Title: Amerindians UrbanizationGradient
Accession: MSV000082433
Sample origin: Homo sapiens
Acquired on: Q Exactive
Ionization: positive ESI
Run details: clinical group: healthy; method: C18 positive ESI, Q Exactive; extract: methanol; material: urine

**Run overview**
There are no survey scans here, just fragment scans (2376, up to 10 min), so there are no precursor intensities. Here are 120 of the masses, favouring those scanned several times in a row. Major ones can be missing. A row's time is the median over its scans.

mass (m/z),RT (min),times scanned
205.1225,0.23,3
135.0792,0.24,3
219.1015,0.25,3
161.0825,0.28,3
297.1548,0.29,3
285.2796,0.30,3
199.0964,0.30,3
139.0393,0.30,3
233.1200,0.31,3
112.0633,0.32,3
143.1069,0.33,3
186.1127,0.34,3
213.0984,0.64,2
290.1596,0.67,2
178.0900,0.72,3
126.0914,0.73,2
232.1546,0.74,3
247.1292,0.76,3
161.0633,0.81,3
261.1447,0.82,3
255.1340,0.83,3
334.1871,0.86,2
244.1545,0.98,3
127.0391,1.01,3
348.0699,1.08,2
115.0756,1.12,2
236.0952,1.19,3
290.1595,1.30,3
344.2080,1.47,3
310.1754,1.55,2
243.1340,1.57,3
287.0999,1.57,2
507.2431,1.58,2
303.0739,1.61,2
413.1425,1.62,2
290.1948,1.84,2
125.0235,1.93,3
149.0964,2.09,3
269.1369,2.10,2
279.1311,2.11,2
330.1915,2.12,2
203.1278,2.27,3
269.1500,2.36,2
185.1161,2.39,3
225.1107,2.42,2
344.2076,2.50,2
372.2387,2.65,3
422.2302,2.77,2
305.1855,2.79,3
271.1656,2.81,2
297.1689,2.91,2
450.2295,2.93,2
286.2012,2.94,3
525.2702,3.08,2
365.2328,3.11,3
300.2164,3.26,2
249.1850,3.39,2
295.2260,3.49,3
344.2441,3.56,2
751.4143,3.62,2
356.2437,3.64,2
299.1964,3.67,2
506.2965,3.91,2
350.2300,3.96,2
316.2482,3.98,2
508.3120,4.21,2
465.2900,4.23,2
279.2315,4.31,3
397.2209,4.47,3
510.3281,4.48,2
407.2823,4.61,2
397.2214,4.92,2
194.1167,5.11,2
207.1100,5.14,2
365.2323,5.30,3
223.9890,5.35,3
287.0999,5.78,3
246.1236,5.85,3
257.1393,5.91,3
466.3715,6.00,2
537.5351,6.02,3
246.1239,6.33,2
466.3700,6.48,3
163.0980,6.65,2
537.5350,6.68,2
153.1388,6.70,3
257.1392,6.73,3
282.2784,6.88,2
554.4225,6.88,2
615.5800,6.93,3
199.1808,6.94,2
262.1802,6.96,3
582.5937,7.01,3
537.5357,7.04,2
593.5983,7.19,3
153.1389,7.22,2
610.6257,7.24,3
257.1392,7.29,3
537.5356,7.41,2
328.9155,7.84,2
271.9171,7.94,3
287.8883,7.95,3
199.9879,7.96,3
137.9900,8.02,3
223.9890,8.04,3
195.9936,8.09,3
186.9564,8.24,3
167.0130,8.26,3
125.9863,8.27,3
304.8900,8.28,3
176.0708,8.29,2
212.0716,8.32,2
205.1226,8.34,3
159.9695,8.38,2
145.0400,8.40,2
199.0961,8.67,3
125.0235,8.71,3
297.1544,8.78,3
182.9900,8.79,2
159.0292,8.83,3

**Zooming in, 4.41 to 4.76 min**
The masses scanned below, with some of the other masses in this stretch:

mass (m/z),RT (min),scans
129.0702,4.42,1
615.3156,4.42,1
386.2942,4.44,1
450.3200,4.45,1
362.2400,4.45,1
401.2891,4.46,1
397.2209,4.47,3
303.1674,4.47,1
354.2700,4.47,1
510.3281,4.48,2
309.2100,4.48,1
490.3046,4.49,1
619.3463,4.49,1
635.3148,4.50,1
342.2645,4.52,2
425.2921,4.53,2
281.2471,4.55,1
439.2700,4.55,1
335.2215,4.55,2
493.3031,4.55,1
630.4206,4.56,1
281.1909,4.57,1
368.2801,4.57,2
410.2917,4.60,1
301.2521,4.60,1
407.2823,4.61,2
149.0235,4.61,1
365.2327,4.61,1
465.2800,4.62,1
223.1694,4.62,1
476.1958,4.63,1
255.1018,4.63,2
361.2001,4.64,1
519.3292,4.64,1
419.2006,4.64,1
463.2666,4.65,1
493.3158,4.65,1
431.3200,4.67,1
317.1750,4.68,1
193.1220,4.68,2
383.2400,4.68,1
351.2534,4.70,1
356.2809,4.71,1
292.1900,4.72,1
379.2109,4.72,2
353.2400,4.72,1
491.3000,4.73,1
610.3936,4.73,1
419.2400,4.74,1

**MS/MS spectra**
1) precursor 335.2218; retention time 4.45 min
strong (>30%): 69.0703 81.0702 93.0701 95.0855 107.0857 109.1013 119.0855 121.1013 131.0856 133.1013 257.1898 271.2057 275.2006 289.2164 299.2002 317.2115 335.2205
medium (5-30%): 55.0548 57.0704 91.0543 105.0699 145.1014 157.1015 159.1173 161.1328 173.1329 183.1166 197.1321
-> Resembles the [M+H]+ spectrum of Alfaxalone (CC(=O)C1CCC2C3CCC4CC(O)CCC4(C)C3C(=O)CC12C, m/z 333.2424); the precursor differs by +O -CH2. That gives C20H30O4 ([M+H]+). The scaffold is a hypothesis.
Assigned peaks:
- 335.2205: precursor
- 317.2115: C20H29O3+ (loss of H2O)
- 299.2002: C20H27O2+ (loss of 2 H2O)
- 275.2006: C18H27O2+ (loss of C2H4O2)
- 257.1898: C18H25O+ (loss of C2H6O3)
- 183.1166: C14H15+
- 173.1329: C13H17+ (loss of C7H14O4)
- 159.1173: C12H15+ (loss of C8H16O4)
- 157.1015: C12H13+ (loss of C8H18O4)
- 145.1014: C11H13+ (loss of C9H18O4)
- 133.1013: C10H13+
- 131.0856: C10H11+
- 121.1013: C9H13+
- 119.0855: C9H11+
- 109.1013: C8H13+
- 107.0857: C8H11+
- 105.0699: C8H9+
- 95.0855: C7H11+
- 93.0701: C7H9+
- 91.0543: C7H7+
- 81.0702: C6H9+
- 69.0703: C5H9+
- 55.0548: C4H7+

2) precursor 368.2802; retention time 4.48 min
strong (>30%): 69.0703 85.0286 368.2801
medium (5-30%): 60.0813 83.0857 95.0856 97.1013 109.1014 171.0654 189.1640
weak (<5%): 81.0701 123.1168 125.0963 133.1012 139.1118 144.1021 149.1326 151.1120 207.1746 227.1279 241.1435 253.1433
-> [M+H]+ of CAR 14:2, C21H37NO4 (rule-based lipid annotation).
Assigned peaks:
- 368.2801: precursor
- 253.1433: C14H21O4+ (loss of C7H17N)
- 241.1435: C13H21O4+ (loss of C8H17N)
- 189.1640: C14H21+ (loss of C7H17NO4)
- 171.0654: C8H11O4+ (loss of C13H27N)
- 151.1120: C10H15O+
- 144.1021: C7H14NO2+
- 125.0963: C8H13O+
- 109.1014: C8H13+
- 97.1013: C7H13+
- 95.0856: C7H11+
- 85.0286: C4H5O2+
- 83.0857: C6H11+
- 81.0701: C6H9+
- 69.0703: C5H9+
- 60.0813: C3H10N+

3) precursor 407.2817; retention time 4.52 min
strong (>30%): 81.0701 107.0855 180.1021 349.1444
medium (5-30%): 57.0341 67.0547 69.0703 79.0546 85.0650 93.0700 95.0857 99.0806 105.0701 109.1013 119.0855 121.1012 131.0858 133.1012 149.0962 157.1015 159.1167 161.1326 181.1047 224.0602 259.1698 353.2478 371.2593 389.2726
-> Composition C24H39O5+; not identified further. Estimated probability 1.00.
Assigned peaks:
- 371.2593: C24H35O3+ (loss of 2 H2O)
- 353.2478: C24H33O2+ (loss of 3 H2O)
- 259.1698: C17H23O2+ (loss of C7H16O3)
- 161.1326: C12H17+
- 159.1167: C12H15+
- 157.1015: C12H13+
- 149.0962: C10H13O+
- 133.1012: C10H13+
- 131.0858: C10H11+
- 121.1012: C9H13+
- 119.0855: C9H11+
- 109.1013: C8H13+
- 107.0855: C8H11+
- 105.0701: C8H9+
- 99.0806: C6H11O+
- 95.0857: C7H11+
- 93.0700: C7H9+
- 85.0650: C5H9O+
- 81.0701: C6H9+
- 79.0546: C6H7+
- 69.0703: C5H9+
- 67.0547: C5H7+
- 57.0341: C3H5O+

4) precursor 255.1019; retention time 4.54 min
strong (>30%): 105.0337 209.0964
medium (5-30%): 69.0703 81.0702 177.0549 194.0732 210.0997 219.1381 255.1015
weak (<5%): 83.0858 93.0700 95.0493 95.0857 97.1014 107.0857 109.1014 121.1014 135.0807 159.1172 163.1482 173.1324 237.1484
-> Likely Ketoprofen, CC(C(=O)O)c1cccc(C(=O)c2ccccc2)c1 (C16H14O3, [M+H]+). Estimated probability 0.72. Likely class: Benzene and substituted derivatives.
Assigned peaks:
- 255.1015: precursor
- 209.0964: C15H13O+ (loss of CH2O2)
- 177.0549: C10H9O3+ (loss of C6H6)
- 107.0857: C8H11+ (loss of C8H4O3)
- 105.0337: C7H5O+ benzoyl
- 93.0700: C7H9+ (loss of C9H6O3)
- 81.0702: C6H9+ (loss of C10H6O3)
- 69.0703: C5H9+ (loss of C11H6O3)
Structure candidates for C16H14O3 [M+H]+, most likely first:
- Ketoprofen, CC(C(=O)O)c1cccc(C(=O)c2ccccc2)c1 0.72
- not listed 0.28

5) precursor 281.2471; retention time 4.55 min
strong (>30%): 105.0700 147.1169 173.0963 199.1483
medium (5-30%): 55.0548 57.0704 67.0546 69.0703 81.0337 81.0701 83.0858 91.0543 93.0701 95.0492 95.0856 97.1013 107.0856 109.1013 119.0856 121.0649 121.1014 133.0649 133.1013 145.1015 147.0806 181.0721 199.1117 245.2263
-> Composition C18H33O2+; not identified further. Estimated probability 0.99.
Assigned peaks:
- 245.2263: C18H29+ (loss of 2 H2O)
- 147.1169: C11H15+
- 145.1015: C11H13+
- 133.1013: C10H13+
- 121.1014: C9H13+ (loss of C9H20O2)
- 121.0649: C8H9O+
- 119.0856: C9H11+
- 109.1013: C8H13+ (loss of C10H20O2)
- 107.0856: C8H11+ (loss of C10H22O2)
- 105.0700: C8H9+
- 97.1013: C7H13+ (loss of C11H20O2)
- 95.0856: C7H11+ (loss of C11H22O2)
- 95.0492: C6H7O+ (loss of C12H26O)
- 93.0701: C7H9+ (loss of C11H24O2)
- 91.0543: C7H7+
- 83.0858: C6H11+ (loss of C12H22O2)
- 81.0701: C6H9+
- 81.0337: C5H5O+
- 69.0703: C5H9+
- 67.0546: C5H7+
- 57.0704: C4H9+
- 55.0548: C4H7+
Structure candidates for C18H32O2 [M+H]+, most likely first:
- 2-tridecyl-2,3-dihydropyran-6-one, CCCCCCCCCCCCCC1CC=CC(=O)O1 0.07
- 2-tetradecyl-2H-furan-5-one, CCCCCCCCCCCCCCC1C=CC(=O)O1 0.05
- 1-oxacyclononadec-3-en-2-one, O=C1C=CCCCCCCCCCCCCCCCO1 0.03
- not listed 0.85

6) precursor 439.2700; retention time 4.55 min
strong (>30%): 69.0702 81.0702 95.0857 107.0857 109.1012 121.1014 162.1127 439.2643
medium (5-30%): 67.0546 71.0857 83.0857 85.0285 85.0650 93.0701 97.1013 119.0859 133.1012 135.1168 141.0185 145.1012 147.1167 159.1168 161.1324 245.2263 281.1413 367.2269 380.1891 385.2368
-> Small ions: 162.1127 C7H16NO3+, 161.1324 C12H17+, 159.1168 C12H15+, 147.1167 C11H15+, 145.1012 C11H13+, 135.1168 C10H15+, 133.1012 C10H13+, 121.1014 C9H13+, 119.0859 C9H11+, 109.1012 C8H13+, 107.0857 C8H11+, 97.1013 C7H13+, 95.0857 C7H11+, 93.0701 C7H9+, 85.0650 C5H9O+, 85.0285 C4H5O2+, 83.0857 C6H11+, 81.0702 C6H9+, 71.0857 C5H11+, 69.0702 C5H9+, 67.0546 C5H7+. Tentative formulas, best first: C25H35N4O3+ 0.30.

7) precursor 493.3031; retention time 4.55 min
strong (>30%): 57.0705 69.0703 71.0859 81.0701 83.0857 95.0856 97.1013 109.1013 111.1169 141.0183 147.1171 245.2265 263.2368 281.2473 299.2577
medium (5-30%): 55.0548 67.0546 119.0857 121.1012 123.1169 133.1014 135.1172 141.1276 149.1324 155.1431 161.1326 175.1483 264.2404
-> Likely formula C24H44O10 ([M+H]+, ion C24H45O10+). Estimated probability 0.81.
Assigned peaks:
- 299.2577: C18H35O3+ (loss of C6H10O7)
- 281.2473: C18H33O2+
- 263.2368: C18H31O+
- 245.2265: C18H29+
- 175.1483: C13H19+
- 161.1326: C12H17+
- 155.1431: C10H19O+
- 149.1324: C11H17+
- 147.1171: C11H15+
- 141.1276: C9H17O+
- 141.0183: C6H5O4+
- 135.1172: C10H15+
- 133.1014: C10H13+
- 123.1169: C9H15+
- 121.1012: C9H13+
- 119.0857: C9H11+
- 111.1169: C8H15+
- 109.1013: C8H13+
- 97.1013: C7H13+
- 95.0856: C7H11+
- 83.0857: C6H11+
- 81.0701: C6H9+
- 71.0859: C5H11+
- 69.0703: C5H9+
- 67.0546: C5H7+
- 57.0705: C4H9+
- 55.0548: C4H7+

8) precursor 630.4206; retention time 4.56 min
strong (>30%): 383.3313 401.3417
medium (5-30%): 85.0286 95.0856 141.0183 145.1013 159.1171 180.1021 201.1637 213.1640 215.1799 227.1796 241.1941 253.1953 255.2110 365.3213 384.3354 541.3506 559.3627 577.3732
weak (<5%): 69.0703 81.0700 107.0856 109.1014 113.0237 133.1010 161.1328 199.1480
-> Likely formula C33H56O10 ([M+NH4]+, ion C33H60NO10+).

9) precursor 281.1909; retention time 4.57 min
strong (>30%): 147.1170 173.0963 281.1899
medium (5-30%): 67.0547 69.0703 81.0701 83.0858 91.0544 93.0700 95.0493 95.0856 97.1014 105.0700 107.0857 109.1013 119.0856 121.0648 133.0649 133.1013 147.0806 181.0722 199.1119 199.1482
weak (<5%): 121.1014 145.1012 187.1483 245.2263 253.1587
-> Composition C20H25O+; not identified further. Estimated probability 1.00.
Assigned peaks:
- 281.1899: precursor
- 253.1587: C18H21O+ (loss of C2H4)
- 199.1482: C15H19+ (loss of C5H6O)
- 199.1119: C14H15O+ (loss of C6H10)
- 187.1483: C14H19+ (loss of C6H6O)
- 173.0963: C12H13O+ (loss of C8H12)
- 147.1170: C11H15+ (loss of C9H10O)
- 147.0806: C10H11O+ (loss of C10H14)
- 145.1012: C11H13+ (loss of C9H12O)
- 133.1013: C10H13+ (loss of C10H12O)
- 133.0649: C9H9O+ (loss of C11H16)
- 121.1014: C9H13+ (loss of C11H12O)
- 121.0648: C8H9O+ (loss of C12H16)
- 119.0856: C9H11+ (loss of C11H14O)
- 109.1013: C8H13+ (loss of C12H12O)
- 107.0857: C8H11+ (loss of C12H14O)
- 105.0700: C8H9+ (loss of C12H16O)
- 97.1014: C7H13+ (loss of C13H12O)
- 95.0856: C7H11+ (loss of C13H14O)
- 95.0493: C6H7O+ (loss of C14H18)
- 93.0700: C7H9+ (loss of C13H16O)
- 91.0544: C7H7+ (loss of C13H18O)
- 83.0858: C6H11+ (loss of C14H14O)
- 81.0701: C6H9+
- 69.0703: C5H9+
- 67.0547: C5H7+
Structure candidates, most likely first:
- CC12CCc3occc3C1CCC13CC(C=O)C(CCC12)C3 as [M+H-H2O]+ 0.24
- Cafestol, CC12CCc3occc3C1CCC13CC(CCC12)C(O)(CO)C3 as [M+H-2H2O]+ 0.09
- CC12CCc3occc3C1CCC13CC(CO)C(O)(CCC12)C3 as [M+H-2H2O]+ 0.04
- not listed 0.63

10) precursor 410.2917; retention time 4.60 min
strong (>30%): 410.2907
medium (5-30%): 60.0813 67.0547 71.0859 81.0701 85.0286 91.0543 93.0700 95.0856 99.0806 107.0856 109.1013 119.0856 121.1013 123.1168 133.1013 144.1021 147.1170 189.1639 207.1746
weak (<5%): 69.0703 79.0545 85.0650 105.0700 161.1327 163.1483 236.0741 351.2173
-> [M+H]+ of CAR 16:3;O, C23H39NO5 (rule-based lipid annotation).
Assigned peaks:
- 410.2907: precursor
- 351.2173: C20H31O5+ (loss of C3H9N)
- 207.1746: C14H23O+
- 189.1639: C14H21+
- 163.1483: C12H19+
- 161.1327: C12H17+
- 147.1170: C11H15+
- 144.1021: C7H14NO2+
- 133.1013: C10H13+
- 123.1168: C9H15+
- 121.1013: C9H13+
- 119.0856: C9H11+
- 109.1013: C8H13+
- 107.0856: C8H11+
- 105.0700: C8H9+
- 99.0806: C6H11O+
- 95.0856: C7H11+
- 93.0700: C7H9+
- 91.0543: C7H7+
- 85.0650: C5H9O+
- 85.0286: C4H5O2+
- 81.0701: C6H9+
- 79.0545: C6H7+
- 71.0859: C5H11+
- 69.0703: C5H9+
- 67.0547: C5H7+
- 60.0813: C3H10N+

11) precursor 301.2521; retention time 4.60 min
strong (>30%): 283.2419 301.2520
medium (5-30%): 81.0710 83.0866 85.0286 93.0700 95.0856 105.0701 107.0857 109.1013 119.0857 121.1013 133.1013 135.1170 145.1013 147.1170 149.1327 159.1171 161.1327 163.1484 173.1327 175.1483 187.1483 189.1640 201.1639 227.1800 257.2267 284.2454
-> Composition C21H33O+; not identified further. Estimated probability 1.00. Likely class: Steroids and steroid derivatives.
Assigned peaks:
- 301.2520: precursor
- 283.2419: C21H31+ (loss of H2O)
- 257.2267: C19H29+ (loss of C2H4O)
- 227.1800: C17H23+ (loss of C4H10O)
- 201.1639: C15H21+ (loss of C6H12O)
- 189.1640: C14H21+ (loss of C7H12O)
- 187.1483: C14H19+ (loss of C7H14O)
- 175.1483: C13H19+ (loss of C8H14O)
- 173.1327: C13H17+ (loss of C8H16O)
- 163.1484: C12H19+ (loss of C9H14O)
- 161.1327: C12H17+ (loss of C9H16O)
- 159.1171: C12H15+ (loss of C9H18O)
- 149.1327: C11H17+ (loss of C10H16O)
- 147.1170: C11H15+ (loss of C10H18O)
- 145.1013: C11H13+ (loss of C10H20O)
- 135.1170: C10H15+ (loss of C11H18O)
- 133.1013: C10H13+ (loss of C11H20O)
- 121.1013: C9H13+ (loss of C12H20O)
- 119.0857: C9H11+ (loss of C12H22O)
- 109.1013: C8H13+ (loss of C13H20O)
- 107.0857: C8H11+ (loss of C13H22O)
- 105.0701: C8H9+ (loss of C13H24O)
- 95.0856: C7H11+
- 93.0700: C7H9+
- 83.0866: C6H11+

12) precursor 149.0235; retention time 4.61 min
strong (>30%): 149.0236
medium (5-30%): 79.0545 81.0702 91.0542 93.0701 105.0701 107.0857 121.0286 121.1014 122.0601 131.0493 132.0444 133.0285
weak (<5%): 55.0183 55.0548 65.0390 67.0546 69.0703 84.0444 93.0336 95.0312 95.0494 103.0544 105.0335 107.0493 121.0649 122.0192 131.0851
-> Composition C8H5O3+; not identified further.

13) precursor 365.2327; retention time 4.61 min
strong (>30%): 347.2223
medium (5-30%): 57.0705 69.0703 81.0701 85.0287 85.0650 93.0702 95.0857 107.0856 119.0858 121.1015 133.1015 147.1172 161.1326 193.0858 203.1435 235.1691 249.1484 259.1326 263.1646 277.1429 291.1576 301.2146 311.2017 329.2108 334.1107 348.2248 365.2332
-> Composition C21H33O5+; not identified further. Estimated probability 0.99.
Assigned peaks:
- 365.2332: precursor
- 347.2223: C21H31O4+ (loss of H2O)
- 329.2108: C21H29O3+ (loss of 2 H2O)
- 311.2017: C21H27O2+ (loss of 3 H2O)
- 277.1429: C16H21O4+ (loss of C5H12O)
- 263.1646: C16H23O3+ (loss of C5H10O2)
- 249.1484: C15H21O3+ (loss of C6H12O2)
- 235.1691: C15H23O2+ (loss of C6H10O3)
- 203.1435: C14H19O+ (loss of C7H14O4)
- 193.0858: C11H13O3+ (loss of C10H20O2)
- 161.1326: C12H17+
- 147.1172: C11H15+
- 133.1015: C10H13+
- 121.1015: C9H13+
- 119.0858: C9H11+
- 107.0856: C8H11+
- 95.0857: C7H11+
- 93.0702: C7H9+
- 85.0650: C5H9O+
- 85.0287: C4H5O2+
- 81.0701: C6H9+
- 69.0703: C5H9+
- 57.0705: C4H9+

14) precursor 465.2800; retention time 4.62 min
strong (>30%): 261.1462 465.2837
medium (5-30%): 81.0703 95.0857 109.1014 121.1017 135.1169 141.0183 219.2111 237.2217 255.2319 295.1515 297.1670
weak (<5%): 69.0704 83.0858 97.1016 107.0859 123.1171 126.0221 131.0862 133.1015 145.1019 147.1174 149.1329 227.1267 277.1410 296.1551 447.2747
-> Small ions: 149.1329 C11H17+, 147.1174 C11H15+, 145.1019 C11H13+, 135.1169 C10H15+, 133.1015 C10H13+, 131.0862 C10H11+, 123.1171 C9H15+, 121.1017 C9H13+, 109.1014 C8H13+, 107.0859 C8H11+, 97.1016 C7H13+, 95.0857 C7H11+, 83.0858 C6H11+, 81.0703 C6H9+, 69.0704 C5H9+. Tentative formulas, best first: C21H41N2O9+ 0.18.

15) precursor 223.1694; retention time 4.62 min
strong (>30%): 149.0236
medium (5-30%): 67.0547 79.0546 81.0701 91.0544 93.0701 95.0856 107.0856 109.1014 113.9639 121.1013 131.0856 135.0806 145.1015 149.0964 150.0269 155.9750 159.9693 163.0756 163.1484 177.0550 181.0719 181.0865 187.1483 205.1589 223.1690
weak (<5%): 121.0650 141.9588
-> Composition C14H23O2+; not identified further. Some main peaks are unassigned, so the spectrum may be mixed.

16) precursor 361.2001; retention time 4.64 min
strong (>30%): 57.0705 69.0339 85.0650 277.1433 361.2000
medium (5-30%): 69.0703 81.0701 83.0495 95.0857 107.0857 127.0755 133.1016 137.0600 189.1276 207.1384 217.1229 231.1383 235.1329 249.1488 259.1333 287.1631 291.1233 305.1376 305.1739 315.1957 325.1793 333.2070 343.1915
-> Composition C21H29O5+; not identified further. Estimated probability 0.99. Likely class: Prenol lipids.
Assigned peaks:
- 361.2000: precursor
- 343.1915: C21H27O4+ (loss of H2O)
- 333.2070: C20H29O4+ (loss of CO)
- 325.1793: C21H25O3+ (loss of 2 H2O)
- 315.1957: C20H27O3+ (loss of CH2O2)
- 305.1739: C18H25O4+ (loss of C3H4O)
- 305.1376: C17H21O5+ (loss of C4H8)
- 291.1233: C16H19O5+ (loss of C5H10)
- 277.1433: C16H21O4+ (loss of C5H8O)
- 259.1333: C16H19O3+ (loss of C5H10O2)
- 249.1488: C15H21O3+ (loss of C6H8O2)
- 235.1329: C14H19O3+ (loss of C7H10O2)
- 231.1383: C15H19O2+ (loss of C6H10O3)
- 217.1229: C14H17O2+ (loss of C7H12O3)
- 207.1384: C13H19O2+ (loss of C8H10O3)
- 189.1276: C13H17O+ (loss of C8H12O4)
- 137.0600: C8H9O2+
- 133.1016: C10H13+
- 127.0755: C7H11O2+
- 107.0857: C8H11+
- 95.0857: C7H11+
- 85.0650: C5H9O+
- 83.0495: C5H7O+
- 81.0701: C6H9+
- 69.0703: C5H9+
- 69.0339: C4H5O+
- 57.0705: C4H9+

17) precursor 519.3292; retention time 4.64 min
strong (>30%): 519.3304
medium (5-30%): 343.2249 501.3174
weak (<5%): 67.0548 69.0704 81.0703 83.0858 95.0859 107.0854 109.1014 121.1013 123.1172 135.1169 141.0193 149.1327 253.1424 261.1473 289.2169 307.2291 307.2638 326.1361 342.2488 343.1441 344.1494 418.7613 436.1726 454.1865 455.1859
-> Tentative composition C28H48NaO7+. Estimated probability 0.76.
Assigned peaks:
- 519.3304: precursor
- 501.3174: C28H46NaO6+ (loss of H2O)
- 343.2249: C20H32NaO3+ (loss of C8H16O4)
- 307.2638: C20H35O2+
- 289.2169: C19H29O2+
- 261.1473: C14H22NaO3+
- 253.1424: C12H22NaO4+
- 149.1327: C11H17+
- 141.0193: C6H5O4+
- 135.1169: C10H15+
- 123.1172: C9H15+
- 121.1013: C9H13+
- 109.1014: C8H13+
- 107.0854: C8H11+
- 95.0859: C7H11+
- 83.0858: C6H11+
- 81.0703: C6H9+
- 69.0704: C5H9+
- 67.0548: C5H7+

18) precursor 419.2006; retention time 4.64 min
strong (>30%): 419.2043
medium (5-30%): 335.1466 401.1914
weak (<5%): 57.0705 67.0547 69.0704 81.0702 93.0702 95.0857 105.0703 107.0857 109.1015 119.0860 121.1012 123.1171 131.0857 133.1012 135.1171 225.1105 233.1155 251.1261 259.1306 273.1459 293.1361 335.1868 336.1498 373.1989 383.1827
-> Losses from the precursor: H2O to 401.1914. Small ions: 133.1012 C10H13+, 121.1012 C9H13+, 119.0860 C9H11+, 109.1015 C8H13+, 107.0857 C8H11+, 95.0857 C7H11+, 81.0702 C6H9+, 69.0704 C5H9+, 67.0547 C5H7+.

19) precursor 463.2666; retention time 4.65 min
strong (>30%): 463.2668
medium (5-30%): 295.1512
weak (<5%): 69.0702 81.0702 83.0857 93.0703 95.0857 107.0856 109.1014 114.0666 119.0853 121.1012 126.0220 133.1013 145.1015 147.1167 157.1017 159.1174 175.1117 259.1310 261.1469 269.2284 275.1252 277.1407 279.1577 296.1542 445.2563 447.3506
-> Likely formula C24H40O7 ([M+Na]+, ion C24H40NaO7+). Another ion of the same compound would help confirm this. Estimated probability 0.82.
Assigned peaks:
- 463.2668: precursor
- 445.2563: C24H38NaO6+ (loss of H2O)
- 295.1512: C14H24NaO5+ (loss of C10H16O2)
- 279.1577: C14H24NaO4+ (loss of C10H16O3)
- 277.1407: C14H22NaO4+ (loss of C10H18O3)
- 275.1252: C14H20NaO4+ (loss of C10H20O3)
- 261.1469: C14H22NaO3+
- 259.1310: C14H20NaO3+
- 175.1117: C12H15O+
- 159.1174: C12H15+
- 157.1017: C12H13+
- 147.1167: C11H15+
- 145.1015: C11H13+
- 133.1013: C10H13+
- 121.1012: C9H13+
- 119.0853: C9H11+
- 109.1014: C8H13+
- 107.0856: C8H11+
- 95.0857: C7H11+
- 93.0703: C7H9+
- 83.0857: C6H11+
- 81.0702: C6H9+
- 69.0702: C5H9+

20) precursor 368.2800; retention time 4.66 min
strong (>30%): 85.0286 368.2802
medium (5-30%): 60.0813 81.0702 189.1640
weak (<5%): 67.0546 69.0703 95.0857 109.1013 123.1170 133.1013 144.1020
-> [M+H]+ of CAR 14:2, C21H37NO4 (rule-based lipid annotation).
Assigned peaks:
- 368.2802: precursor
- 189.1640: C14H21+ (loss of C7H17NO4)
- 109.1013: C8H13+
- 95.0857: C7H11+
- 85.0286: C4H5O2+
- 81.0702: C6H9+
- 69.0703: C5H9+
- 60.0813: C3H10N+

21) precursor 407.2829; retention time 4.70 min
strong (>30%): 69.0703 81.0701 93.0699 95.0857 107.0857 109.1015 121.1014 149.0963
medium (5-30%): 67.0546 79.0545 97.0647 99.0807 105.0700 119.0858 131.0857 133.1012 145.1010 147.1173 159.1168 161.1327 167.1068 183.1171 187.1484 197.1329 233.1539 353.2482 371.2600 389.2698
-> Small ions: 161.1327 C12H17+, 159.1168 C12H15+, 149.0963 C10H13O+, 147.1173 C11H15+, 145.1010 C11H13+, 133.1012 C10H13+, 131.0857 C10H11+, 121.1014 C9H13+, 119.0858 C9H11+, 109.1015 C8H13+, 107.0857 C8H11+, 105.0700 C8H9+, 99.0807 C6H11O+, 95.0857 C7H11+, 93.0699 C7H9+, 81.0701 C6H9+, 79.0545 C6H7+, 69.0703 C5H9+, 67.0546 C5H7+.

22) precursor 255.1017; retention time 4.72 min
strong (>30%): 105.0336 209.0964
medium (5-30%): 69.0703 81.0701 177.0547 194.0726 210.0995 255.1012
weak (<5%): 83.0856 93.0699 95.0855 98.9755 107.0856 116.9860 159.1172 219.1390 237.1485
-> Likely Ketoprofen, CC(C(=O)O)c1cccc(C(=O)c2ccccc2)c1 (C16H14O3, [M+H]+). Estimated probability 0.72. Likely class: Benzene and substituted derivatives.
Assigned peaks:
- 255.1012: precursor
- 209.0964: C15H13O+ (loss of CH2O2)
- 177.0547: C10H9O3+ (loss of C6H6)
- 105.0336: C7H5O+ benzoyl
- 81.0701: C6H9+ (loss of C10H6O3)
- 69.0703: C5H9+ (loss of C11H6O3)
Structure candidates for C16H14O3 [M+H]+, most likely first:
- Ketoprofen, CC(C(=O)O)c1cccc(C(=O)c2ccccc2)c1 0.72
- not listed 0.28

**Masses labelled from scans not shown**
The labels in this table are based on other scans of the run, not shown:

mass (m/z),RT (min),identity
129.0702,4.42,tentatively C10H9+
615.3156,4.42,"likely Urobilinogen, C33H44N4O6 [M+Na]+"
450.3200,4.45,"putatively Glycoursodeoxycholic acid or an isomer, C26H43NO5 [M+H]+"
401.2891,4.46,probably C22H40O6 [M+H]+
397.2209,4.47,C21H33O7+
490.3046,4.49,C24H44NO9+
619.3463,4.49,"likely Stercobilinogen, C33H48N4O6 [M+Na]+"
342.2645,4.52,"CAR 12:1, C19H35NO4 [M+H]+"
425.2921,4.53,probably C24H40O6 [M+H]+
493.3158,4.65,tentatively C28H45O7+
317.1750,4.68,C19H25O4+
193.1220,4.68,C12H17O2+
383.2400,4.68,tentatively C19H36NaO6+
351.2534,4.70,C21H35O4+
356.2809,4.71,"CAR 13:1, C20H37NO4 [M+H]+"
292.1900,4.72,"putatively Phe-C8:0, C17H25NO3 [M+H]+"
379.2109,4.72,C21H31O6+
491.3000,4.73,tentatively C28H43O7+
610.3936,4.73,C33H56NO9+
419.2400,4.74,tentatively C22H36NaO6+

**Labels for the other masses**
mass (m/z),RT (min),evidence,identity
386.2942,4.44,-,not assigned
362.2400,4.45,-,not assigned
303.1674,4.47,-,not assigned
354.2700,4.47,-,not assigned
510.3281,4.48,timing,probably [M+NH4]+ of the molecule that gives 493.3031 (C24H44O10)
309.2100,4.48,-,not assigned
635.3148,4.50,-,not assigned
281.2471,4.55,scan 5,C18H33O2+
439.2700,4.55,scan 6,not assigned
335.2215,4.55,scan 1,probably C20H30O4 [M+H]+
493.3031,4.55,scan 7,probably C24H44O10 [M+H]+
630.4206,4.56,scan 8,probably C33H56O10 [M+NH4]+
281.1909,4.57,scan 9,C20H25O+
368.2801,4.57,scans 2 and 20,"CAR 14:2, C21H37NO4 [M+H]+"
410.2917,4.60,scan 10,"CAR 16:3;O, C23H39NO5 [M+H]+"
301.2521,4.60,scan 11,C21H33O+
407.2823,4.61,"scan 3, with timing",probably [M+H-H2O]+ of the molecule that gives 425.2921 (C24H40O6)
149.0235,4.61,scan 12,probably C8H5O3+
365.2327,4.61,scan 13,C21H33O5+
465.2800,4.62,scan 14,not assigned
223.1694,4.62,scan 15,probably C14H23O2+ (the spectrum may be mixed)
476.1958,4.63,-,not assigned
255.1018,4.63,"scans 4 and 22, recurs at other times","likely Ketoprofen, C16H14O3 [M+H]+ (perhaps background, or a peak's tail)"
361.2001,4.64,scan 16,C21H29O5+
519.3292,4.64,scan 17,tentatively C28H48NaO7+
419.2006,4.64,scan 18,not assigned
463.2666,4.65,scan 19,probably C24H40O7 [M+Na]+
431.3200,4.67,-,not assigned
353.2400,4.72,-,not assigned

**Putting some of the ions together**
- At 4.53 min, 2 masses probably come from one molecule, C24H40O6: 425.2921 [M+H]+ and 407.2823 [M+H-H2O]+.
- At 4.55 min, 2 masses probably come from one molecule, C24H44O10: 493.3031 [M+H]+ and 510.3281 [M+NH4]+.